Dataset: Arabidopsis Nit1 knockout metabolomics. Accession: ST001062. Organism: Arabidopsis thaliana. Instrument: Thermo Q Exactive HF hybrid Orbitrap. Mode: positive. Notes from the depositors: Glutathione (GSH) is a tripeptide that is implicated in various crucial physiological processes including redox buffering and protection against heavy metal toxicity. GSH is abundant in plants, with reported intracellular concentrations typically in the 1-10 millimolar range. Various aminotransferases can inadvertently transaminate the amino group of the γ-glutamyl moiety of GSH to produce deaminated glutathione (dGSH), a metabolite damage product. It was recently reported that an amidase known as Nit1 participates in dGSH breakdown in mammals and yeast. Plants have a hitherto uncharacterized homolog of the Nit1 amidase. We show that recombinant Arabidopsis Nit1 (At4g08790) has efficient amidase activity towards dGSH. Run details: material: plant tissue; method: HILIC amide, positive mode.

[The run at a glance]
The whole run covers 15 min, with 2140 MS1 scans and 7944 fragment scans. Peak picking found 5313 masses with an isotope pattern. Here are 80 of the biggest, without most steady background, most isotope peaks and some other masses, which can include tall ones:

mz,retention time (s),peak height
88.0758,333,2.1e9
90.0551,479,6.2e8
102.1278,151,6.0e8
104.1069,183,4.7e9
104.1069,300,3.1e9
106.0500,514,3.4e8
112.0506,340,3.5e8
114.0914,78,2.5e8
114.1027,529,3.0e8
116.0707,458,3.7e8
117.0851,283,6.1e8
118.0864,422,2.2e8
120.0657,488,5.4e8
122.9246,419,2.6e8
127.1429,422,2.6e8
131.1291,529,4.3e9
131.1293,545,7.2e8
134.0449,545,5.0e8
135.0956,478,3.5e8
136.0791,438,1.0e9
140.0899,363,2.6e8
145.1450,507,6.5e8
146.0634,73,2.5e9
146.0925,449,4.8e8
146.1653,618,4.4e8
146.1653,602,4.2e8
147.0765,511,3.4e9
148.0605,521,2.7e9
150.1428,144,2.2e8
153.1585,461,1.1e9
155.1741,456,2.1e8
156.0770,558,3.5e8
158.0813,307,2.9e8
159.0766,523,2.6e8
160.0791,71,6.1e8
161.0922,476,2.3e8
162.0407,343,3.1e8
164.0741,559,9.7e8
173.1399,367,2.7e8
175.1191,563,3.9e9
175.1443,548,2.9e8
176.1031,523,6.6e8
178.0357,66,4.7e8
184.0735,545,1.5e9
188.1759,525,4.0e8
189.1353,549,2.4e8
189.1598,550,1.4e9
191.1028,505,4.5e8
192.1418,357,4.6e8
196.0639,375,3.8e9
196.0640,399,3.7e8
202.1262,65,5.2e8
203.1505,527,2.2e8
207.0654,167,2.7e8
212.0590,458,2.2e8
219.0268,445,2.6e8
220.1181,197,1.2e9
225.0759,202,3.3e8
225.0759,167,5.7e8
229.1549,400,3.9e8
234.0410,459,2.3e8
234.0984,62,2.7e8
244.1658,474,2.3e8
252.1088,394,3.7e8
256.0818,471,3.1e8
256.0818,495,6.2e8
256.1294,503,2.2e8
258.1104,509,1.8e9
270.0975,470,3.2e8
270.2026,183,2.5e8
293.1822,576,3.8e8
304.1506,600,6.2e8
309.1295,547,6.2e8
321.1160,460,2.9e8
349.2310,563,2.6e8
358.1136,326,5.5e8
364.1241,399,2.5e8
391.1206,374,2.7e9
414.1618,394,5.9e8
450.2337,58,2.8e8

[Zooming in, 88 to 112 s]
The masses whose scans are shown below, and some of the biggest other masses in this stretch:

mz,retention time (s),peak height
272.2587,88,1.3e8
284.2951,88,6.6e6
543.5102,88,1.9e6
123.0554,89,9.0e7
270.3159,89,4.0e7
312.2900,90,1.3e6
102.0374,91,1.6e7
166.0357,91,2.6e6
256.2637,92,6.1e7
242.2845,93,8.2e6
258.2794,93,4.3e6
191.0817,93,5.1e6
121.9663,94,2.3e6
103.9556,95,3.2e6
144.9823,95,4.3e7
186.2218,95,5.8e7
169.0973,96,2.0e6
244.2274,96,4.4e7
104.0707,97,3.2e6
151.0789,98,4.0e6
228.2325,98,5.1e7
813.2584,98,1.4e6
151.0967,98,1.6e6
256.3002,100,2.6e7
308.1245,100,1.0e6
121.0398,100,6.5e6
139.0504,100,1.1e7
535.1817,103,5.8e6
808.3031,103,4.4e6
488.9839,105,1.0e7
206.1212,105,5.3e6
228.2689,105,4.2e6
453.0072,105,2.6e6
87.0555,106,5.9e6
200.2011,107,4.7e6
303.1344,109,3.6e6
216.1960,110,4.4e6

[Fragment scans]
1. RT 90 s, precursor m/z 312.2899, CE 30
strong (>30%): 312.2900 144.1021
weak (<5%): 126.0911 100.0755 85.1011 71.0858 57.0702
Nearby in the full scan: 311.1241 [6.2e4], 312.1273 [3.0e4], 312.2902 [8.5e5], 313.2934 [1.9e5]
Composition C19H38NO2+; not identified further.
Peaks:
  m/z 57.0702 C4H9+
  m/z 71.0858 C5H11+
  m/z 100.0755 C5H10NO+
  m/z 144.1021 C7H14NO2+
  m/z 312.2900 C19H38NO2+ (precursor)

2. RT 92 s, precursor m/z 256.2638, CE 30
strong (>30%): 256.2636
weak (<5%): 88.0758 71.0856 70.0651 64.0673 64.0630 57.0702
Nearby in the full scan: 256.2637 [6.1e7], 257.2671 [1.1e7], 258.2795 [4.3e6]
Ion C16H34NO+, likely [M+H]+ of C16H33NO; structure open.
Structure candidates for C16H33NO [M+H]+, most likely first:
  4-Dodecylmorpholine, CCCCCCCCCCCCN1CCOCC1: 25%
  something else: 75%
Peaks:
  m/z 57.0702 C4H9+
  m/z 70.0651 C4H8N+
  m/z 71.0856 C5H11+
  m/z 88.0758 C4H10NO+
  m/z 256.2636 C16H34NO+ (precursor)

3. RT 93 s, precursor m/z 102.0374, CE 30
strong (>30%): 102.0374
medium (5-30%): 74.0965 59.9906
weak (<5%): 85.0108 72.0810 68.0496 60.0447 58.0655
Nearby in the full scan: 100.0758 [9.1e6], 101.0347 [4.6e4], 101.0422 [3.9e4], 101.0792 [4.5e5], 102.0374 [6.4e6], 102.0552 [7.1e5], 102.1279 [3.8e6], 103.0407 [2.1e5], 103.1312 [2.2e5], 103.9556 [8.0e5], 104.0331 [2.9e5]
Ion C4H8NS+, likely [M+H]+ of C4H7NS; structure open.
Structure candidates for C4H7NS [M+H]+, most likely first:
  Propyl isothiocyanate, CCCN=C=S: 9%
  Pyrrolidine-2-thione, S=C1CCCN1: 4%
  something else: 87%
Peaks:
  m/z 58.0655 C3H8N+ (CS lost)
  m/z 59.9906 CH2NS+ (C3H6 lost)
  m/z 68.0496 C4H6N+ (H2S lost)
  m/z 85.0108 C4H5S+ (NH3 lost)
  m/z 102.0374 C4H8NS+ (precursor)

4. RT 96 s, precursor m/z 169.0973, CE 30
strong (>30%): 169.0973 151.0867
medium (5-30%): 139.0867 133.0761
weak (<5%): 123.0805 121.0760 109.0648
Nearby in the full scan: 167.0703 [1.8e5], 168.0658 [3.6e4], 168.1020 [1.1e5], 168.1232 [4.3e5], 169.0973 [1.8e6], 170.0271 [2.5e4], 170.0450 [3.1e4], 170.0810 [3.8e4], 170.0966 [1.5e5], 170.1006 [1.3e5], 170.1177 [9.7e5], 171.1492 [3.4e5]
Ion C8H13N2O2+, likely [M+H]+ of C8H12N2O2; structure open.
Structure candidates for C8H12N2O2 [M+H]+, most likely first:
  2-[5-(2-hydroxyethyl)pyrazin-2-yl]ethanol, OCCc1cnc(CCO)cn1: 34%
  2-[3-(2-hydroxyethyl)pyrazin-2-yl]ethanol, OCCc1nccnc1CCO: 25%
  something else: 41%
Peaks:
  m/z 121.0760 C7H9N2+ (CH4O2 lost)
  m/z 133.0761 C8H9N2+ (2 H2O lost)
  m/z 139.0867 C7H11N2O+ (CH2O lost)
  m/z 151.0867 C8H11N2O+ (H2O lost)
  m/z 169.0973 C8H13N2O2+ (precursor)

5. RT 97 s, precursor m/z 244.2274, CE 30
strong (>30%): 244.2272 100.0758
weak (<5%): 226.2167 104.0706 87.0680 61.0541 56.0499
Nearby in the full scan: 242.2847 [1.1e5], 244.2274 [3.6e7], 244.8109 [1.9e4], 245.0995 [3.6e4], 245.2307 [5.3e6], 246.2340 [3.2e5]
Ion C14H30NO2+, likely [M+H]+ of C14H29NO2; structure open.
Peaks:
  m/z 100.0758 C5H10NO+
  m/z 104.0706 C4H10NO2+
  m/z 226.2167 C14H28NO+ (H2O lost)
  m/z 244.2272 C14H30NO2+ (precursor)

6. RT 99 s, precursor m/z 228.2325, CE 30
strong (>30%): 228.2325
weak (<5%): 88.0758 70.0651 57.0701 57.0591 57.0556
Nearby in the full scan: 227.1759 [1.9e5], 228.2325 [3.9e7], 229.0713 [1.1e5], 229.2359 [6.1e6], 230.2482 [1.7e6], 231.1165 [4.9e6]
Ion C14H30NO+, likely [M+H]+ of C14H29NO; structure open.
Structure candidates for C14H29NO [M+H]+, most likely first:
  4-decylmorpholine, CCCCCCCCCCN1CCOCC1: 35%
  something else: 65%
Peaks:
  m/z 57.0701 C4H9+
  m/z 70.0651 C4H8N+
  m/z 88.0758 C4H10NO+
  m/z 228.2325 C14H30NO+ (precursor)

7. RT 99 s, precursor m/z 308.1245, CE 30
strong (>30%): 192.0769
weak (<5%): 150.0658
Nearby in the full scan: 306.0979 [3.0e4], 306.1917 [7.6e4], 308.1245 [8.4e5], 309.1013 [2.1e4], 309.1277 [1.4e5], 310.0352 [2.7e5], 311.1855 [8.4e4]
Ion C14H18N3O5+, likely [M+H]+ of C14H17N3O5; structure open. Likely class: Pyrimidine nucleosides.
Structure candidates for C14H17N3O5 [M+H]+, most likely first:
  CC(=O)Cc1cnc2ccn(C3CC(O)C(CO)O3)c(=O)n12: 46%
  CC(=O)Cc1cn2c(=O)n(C3CC(O)C(CO)O3)ccc2n1 (in silico): 5%
  something else: 49%
Peaks:
  m/z 192.0769 C9H10N3O2+

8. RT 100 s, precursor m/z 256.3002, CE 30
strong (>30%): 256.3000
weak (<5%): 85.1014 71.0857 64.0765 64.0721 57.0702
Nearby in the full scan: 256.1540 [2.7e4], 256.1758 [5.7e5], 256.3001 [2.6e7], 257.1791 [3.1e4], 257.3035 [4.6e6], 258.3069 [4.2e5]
Composition C17H38N+; not identified further. Likely class: Organonitrogen compounds.
Peaks:
  m/z 57.0702 C4H9+
  m/z 71.0857 C5H11+
  m/z 85.1014 C6H13+
  m/z 256.3000 C17H38N+ (precursor)

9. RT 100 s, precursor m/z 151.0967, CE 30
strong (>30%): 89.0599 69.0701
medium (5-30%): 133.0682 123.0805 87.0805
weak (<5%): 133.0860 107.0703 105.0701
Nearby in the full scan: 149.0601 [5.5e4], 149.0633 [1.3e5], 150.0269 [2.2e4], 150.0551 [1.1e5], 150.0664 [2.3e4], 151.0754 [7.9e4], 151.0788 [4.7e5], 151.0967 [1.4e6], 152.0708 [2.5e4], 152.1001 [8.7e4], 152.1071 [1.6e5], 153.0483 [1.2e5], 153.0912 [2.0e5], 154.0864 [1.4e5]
[M+H]+ of C6H14O4; best candidate, uncertain: Triethylene glycol, OCCOCCOCCO. Likely class: Organooxygen compounds.
Structure candidates for C6H14O4 [M+H]+, most likely first:
  Triethylene glycol, OCCOCCOCCO: 56%
  1-[1-(1-hydroxyethoxy)ethoxy]ethanol, CC(O)OC(C)OC(C)O: 4%
  1-[1-(2-hydroxyethoxy)ethoxy]ethanol, CC(O)OC(C)OCCO: 3%
  something else: 37%
Peaks:
  m/z 69.0701 C5H9+
  m/z 87.0805 C5H11O+ (CH2O2 + H2O lost)
  m/z 89.0599 C4H9O2+ (C2H6O2 lost)
  m/z 107.0703 C4H11O3+ (C2H4O lost)

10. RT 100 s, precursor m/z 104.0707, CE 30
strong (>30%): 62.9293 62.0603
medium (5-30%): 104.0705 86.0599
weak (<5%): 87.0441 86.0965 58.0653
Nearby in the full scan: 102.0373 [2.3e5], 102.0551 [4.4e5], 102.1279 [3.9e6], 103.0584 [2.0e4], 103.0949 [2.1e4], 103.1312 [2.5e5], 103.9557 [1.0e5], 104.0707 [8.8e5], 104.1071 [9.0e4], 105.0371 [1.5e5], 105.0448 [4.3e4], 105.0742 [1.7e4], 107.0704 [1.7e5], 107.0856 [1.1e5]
Composition C4H10NO2+; not identified further.
Peaks:
  m/z 58.0653 C3H8N+ (CH2O2 lost)
  m/z 62.0603 C2H8NO+ (C2H2O lost)
  m/z 86.0599 C4H8NO+ (H2O lost)
  m/z 104.0705 C4H10NO2+ (precursor)

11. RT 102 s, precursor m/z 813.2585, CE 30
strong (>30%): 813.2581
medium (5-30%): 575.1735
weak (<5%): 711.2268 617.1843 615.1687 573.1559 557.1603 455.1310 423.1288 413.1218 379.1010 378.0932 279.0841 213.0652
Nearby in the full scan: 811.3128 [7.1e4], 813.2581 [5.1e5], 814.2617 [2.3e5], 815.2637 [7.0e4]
Ion C38H46NaO18+, likely [M+Na]+ of C38H46O18; structure open. Another ion of the same compound would help confirm this.
Peaks:
  m/z 279.0841 C12H16NaO6+
  m/z 379.1010 C16H20NaO9+
  m/z 413.1218 C20H22NaO8+
  m/z 423.1288 C20H23O10+
  m/z 455.1310 C22H24NaO9+
  m/z 575.1735 C26H32NaO13+
  m/z 615.1687 C28H32NaO14+
  m/z 617.1843 C28H34NaO14+
  m/z 711.2268 C34H40NaO15+
  m/z 813.2581 C38H46NaO18+ (precursor)

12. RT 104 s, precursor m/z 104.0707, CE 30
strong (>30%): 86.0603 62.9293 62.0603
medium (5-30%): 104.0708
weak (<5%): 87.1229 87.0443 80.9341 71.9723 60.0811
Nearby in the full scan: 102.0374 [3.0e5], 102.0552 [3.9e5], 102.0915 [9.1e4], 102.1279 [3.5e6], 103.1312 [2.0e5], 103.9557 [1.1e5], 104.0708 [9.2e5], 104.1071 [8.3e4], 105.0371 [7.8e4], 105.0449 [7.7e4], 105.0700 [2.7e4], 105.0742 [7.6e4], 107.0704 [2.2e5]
[M+H]+ of C4H9NO2, probably N-(2-Hydroxyethyl)acetamide, CC(=O)NCCO.
Structure candidates for C4H9NO2 [M+H]+, most likely first:
  N-(2-Hydroxyethyl)acetamide, CC(=O)NCCO: 79%
  2-aminoethyl Acetate, CC(=O)OCCN: 4%
  something else: 17%
Peaks:
  m/z 60.0811 C3H10N+ (CO2 lost)
  m/z 62.0603 C2H8NO+ (C2H2O lost)
  m/z 86.0603 C4H8NO+ (H2O lost)
  m/z 87.0443 C4H7O2+ (NH3 lost)
  m/z 104.0708 C4H10NO2+ (precursor)

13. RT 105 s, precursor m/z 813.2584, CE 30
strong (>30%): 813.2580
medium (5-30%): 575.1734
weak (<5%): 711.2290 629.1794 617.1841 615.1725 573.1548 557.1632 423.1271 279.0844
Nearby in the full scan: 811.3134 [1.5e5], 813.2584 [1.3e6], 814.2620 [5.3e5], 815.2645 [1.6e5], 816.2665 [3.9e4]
Ion C38H46NaO18+, likely [M+Na]+ of C38H46O18; structure open. Another ion of the same compound would help confirm this.
Peaks:
  m/z 279.0844 C12H16NaO6+
  m/z 423.1271 C18H24NaO10+
  m/z 557.1632 C26H30NaO12+
  m/z 575.1734 C26H32NaO13+
  m/z 615.1725 C30H31O14+
  m/z 617.1841 C28H34NaO14+
  m/z 711.2290 C36H39O15+
  m/z 813.2580 C38H46NaO18+ (precursor)

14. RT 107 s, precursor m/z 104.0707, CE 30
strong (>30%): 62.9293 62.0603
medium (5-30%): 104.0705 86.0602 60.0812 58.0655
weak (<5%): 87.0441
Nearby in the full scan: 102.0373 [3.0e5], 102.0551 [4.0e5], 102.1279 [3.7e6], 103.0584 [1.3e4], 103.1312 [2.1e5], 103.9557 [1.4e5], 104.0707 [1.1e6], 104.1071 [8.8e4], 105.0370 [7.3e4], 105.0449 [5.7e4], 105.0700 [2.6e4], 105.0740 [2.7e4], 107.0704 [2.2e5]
Composition C4H10NO2+; not identified further.
Peaks:
  m/z 58.0655 C3H8N+ (CH2O2 lost)
  m/z 60.0812 C3H10N+ (CO2 lost)
  m/z 62.0603 C2H8NO+ (C2H2O lost)
  m/z 86.0602 C4H8NO+ (H2O lost)
  m/z 104.0705 C4H10NO2+ (precursor)

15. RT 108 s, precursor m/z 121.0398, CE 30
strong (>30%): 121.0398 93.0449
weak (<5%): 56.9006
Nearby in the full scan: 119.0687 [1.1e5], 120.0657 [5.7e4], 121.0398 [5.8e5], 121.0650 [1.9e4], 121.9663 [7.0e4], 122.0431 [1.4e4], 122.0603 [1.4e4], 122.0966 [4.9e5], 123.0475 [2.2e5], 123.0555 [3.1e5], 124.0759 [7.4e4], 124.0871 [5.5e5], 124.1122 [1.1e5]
Composition C6H5N2O+; not identified further. A better scan would help confirm this.
Structure candidates for C6H4N2O [M+H]+, most likely first:
  2-formylpyrrole-1-carbonitrile, N#Cn1cccc1C=O: 4%
  pyrrolo[1,2-a]imidazol-5-one, O=C1C=Cc2nccn21: 4%
  5-formyl-1H-pyrrole-2-carbonitrile, N#Cc1ccc(C=O)[nH]1: 3%
  something else: 89%
Peaks:
  m/z 93.0449 C5H5N2+ (CO lost)
  m/z 121.0398 C6H5N2O+ (precursor)

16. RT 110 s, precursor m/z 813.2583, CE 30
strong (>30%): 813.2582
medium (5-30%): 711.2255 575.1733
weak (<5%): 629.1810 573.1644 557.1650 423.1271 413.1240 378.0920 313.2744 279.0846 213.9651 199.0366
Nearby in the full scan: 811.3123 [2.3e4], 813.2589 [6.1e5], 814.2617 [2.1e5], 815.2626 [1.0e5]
Ion C38H46NaO18+, likely [M+Na]+ of C38H46O18; structure open. Another ion of the same compound would help confirm this.
Peaks:
  m/z 199.0366 C10H8NaO3+
  m/z 279.0846 C12H16NaO6+
  m/z 313.2744 C19H37O3+
  m/z 413.1240 C22H21O8+
  m/z 423.1271 C18H24NaO10+
  m/z 573.1644 C19H34NaO18+
  m/z 575.1733 C26H32NaO13+
  m/z 711.2255 C34H40NaO15+
  m/z 813.2582 C38H46NaO18+ (precursor)

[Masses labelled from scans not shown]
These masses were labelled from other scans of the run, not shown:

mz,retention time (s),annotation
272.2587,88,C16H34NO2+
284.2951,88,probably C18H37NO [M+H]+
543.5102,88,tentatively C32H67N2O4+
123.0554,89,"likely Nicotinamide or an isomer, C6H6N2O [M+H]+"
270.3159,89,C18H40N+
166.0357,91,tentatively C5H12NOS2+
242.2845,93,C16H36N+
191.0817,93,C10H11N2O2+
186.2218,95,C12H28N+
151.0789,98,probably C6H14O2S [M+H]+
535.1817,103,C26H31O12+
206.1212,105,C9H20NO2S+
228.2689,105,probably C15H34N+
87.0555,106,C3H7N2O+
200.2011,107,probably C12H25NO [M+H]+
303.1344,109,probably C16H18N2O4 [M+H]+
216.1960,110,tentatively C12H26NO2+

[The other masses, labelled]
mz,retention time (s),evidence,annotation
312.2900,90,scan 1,C19H38NO2+
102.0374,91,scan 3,probably C4H7NS [M+H]+
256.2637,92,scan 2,probably C16H33NO [M+H]+
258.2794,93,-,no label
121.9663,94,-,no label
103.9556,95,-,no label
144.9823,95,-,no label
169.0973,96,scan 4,probably C8H12N2O2 [M+H]+
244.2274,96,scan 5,probably C14H29NO2 [M+H]+
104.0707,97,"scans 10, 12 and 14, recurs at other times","likely N-(2-Hydroxyethyl)acetamide, C4H9NO2 [M+H]+ (perhaps background, or a peak's tail)"
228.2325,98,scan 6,probably C14H29NO [M+H]+
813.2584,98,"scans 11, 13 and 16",probably C38H46O18 [M+Na]+
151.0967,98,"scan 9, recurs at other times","tentatively Triethylene glycol, C6H14O4 [M+H]+, usually a lab contaminant (perhaps background, or a peak's tail)"
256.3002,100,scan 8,C17H38N+
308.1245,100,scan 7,probably C14H17N3O5 [M+H]+
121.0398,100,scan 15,probably C6H5N2O+
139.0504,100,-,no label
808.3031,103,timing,probably [M+NH4]+ of the molecule that gives 813.2584 (C38H46O18)
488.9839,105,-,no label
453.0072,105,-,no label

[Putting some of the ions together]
- At 98 s, 2 masses probably come from one molecule, C38H46O18: 813.2584 [M+Na]+ and 808.3031 [M+NH4]+.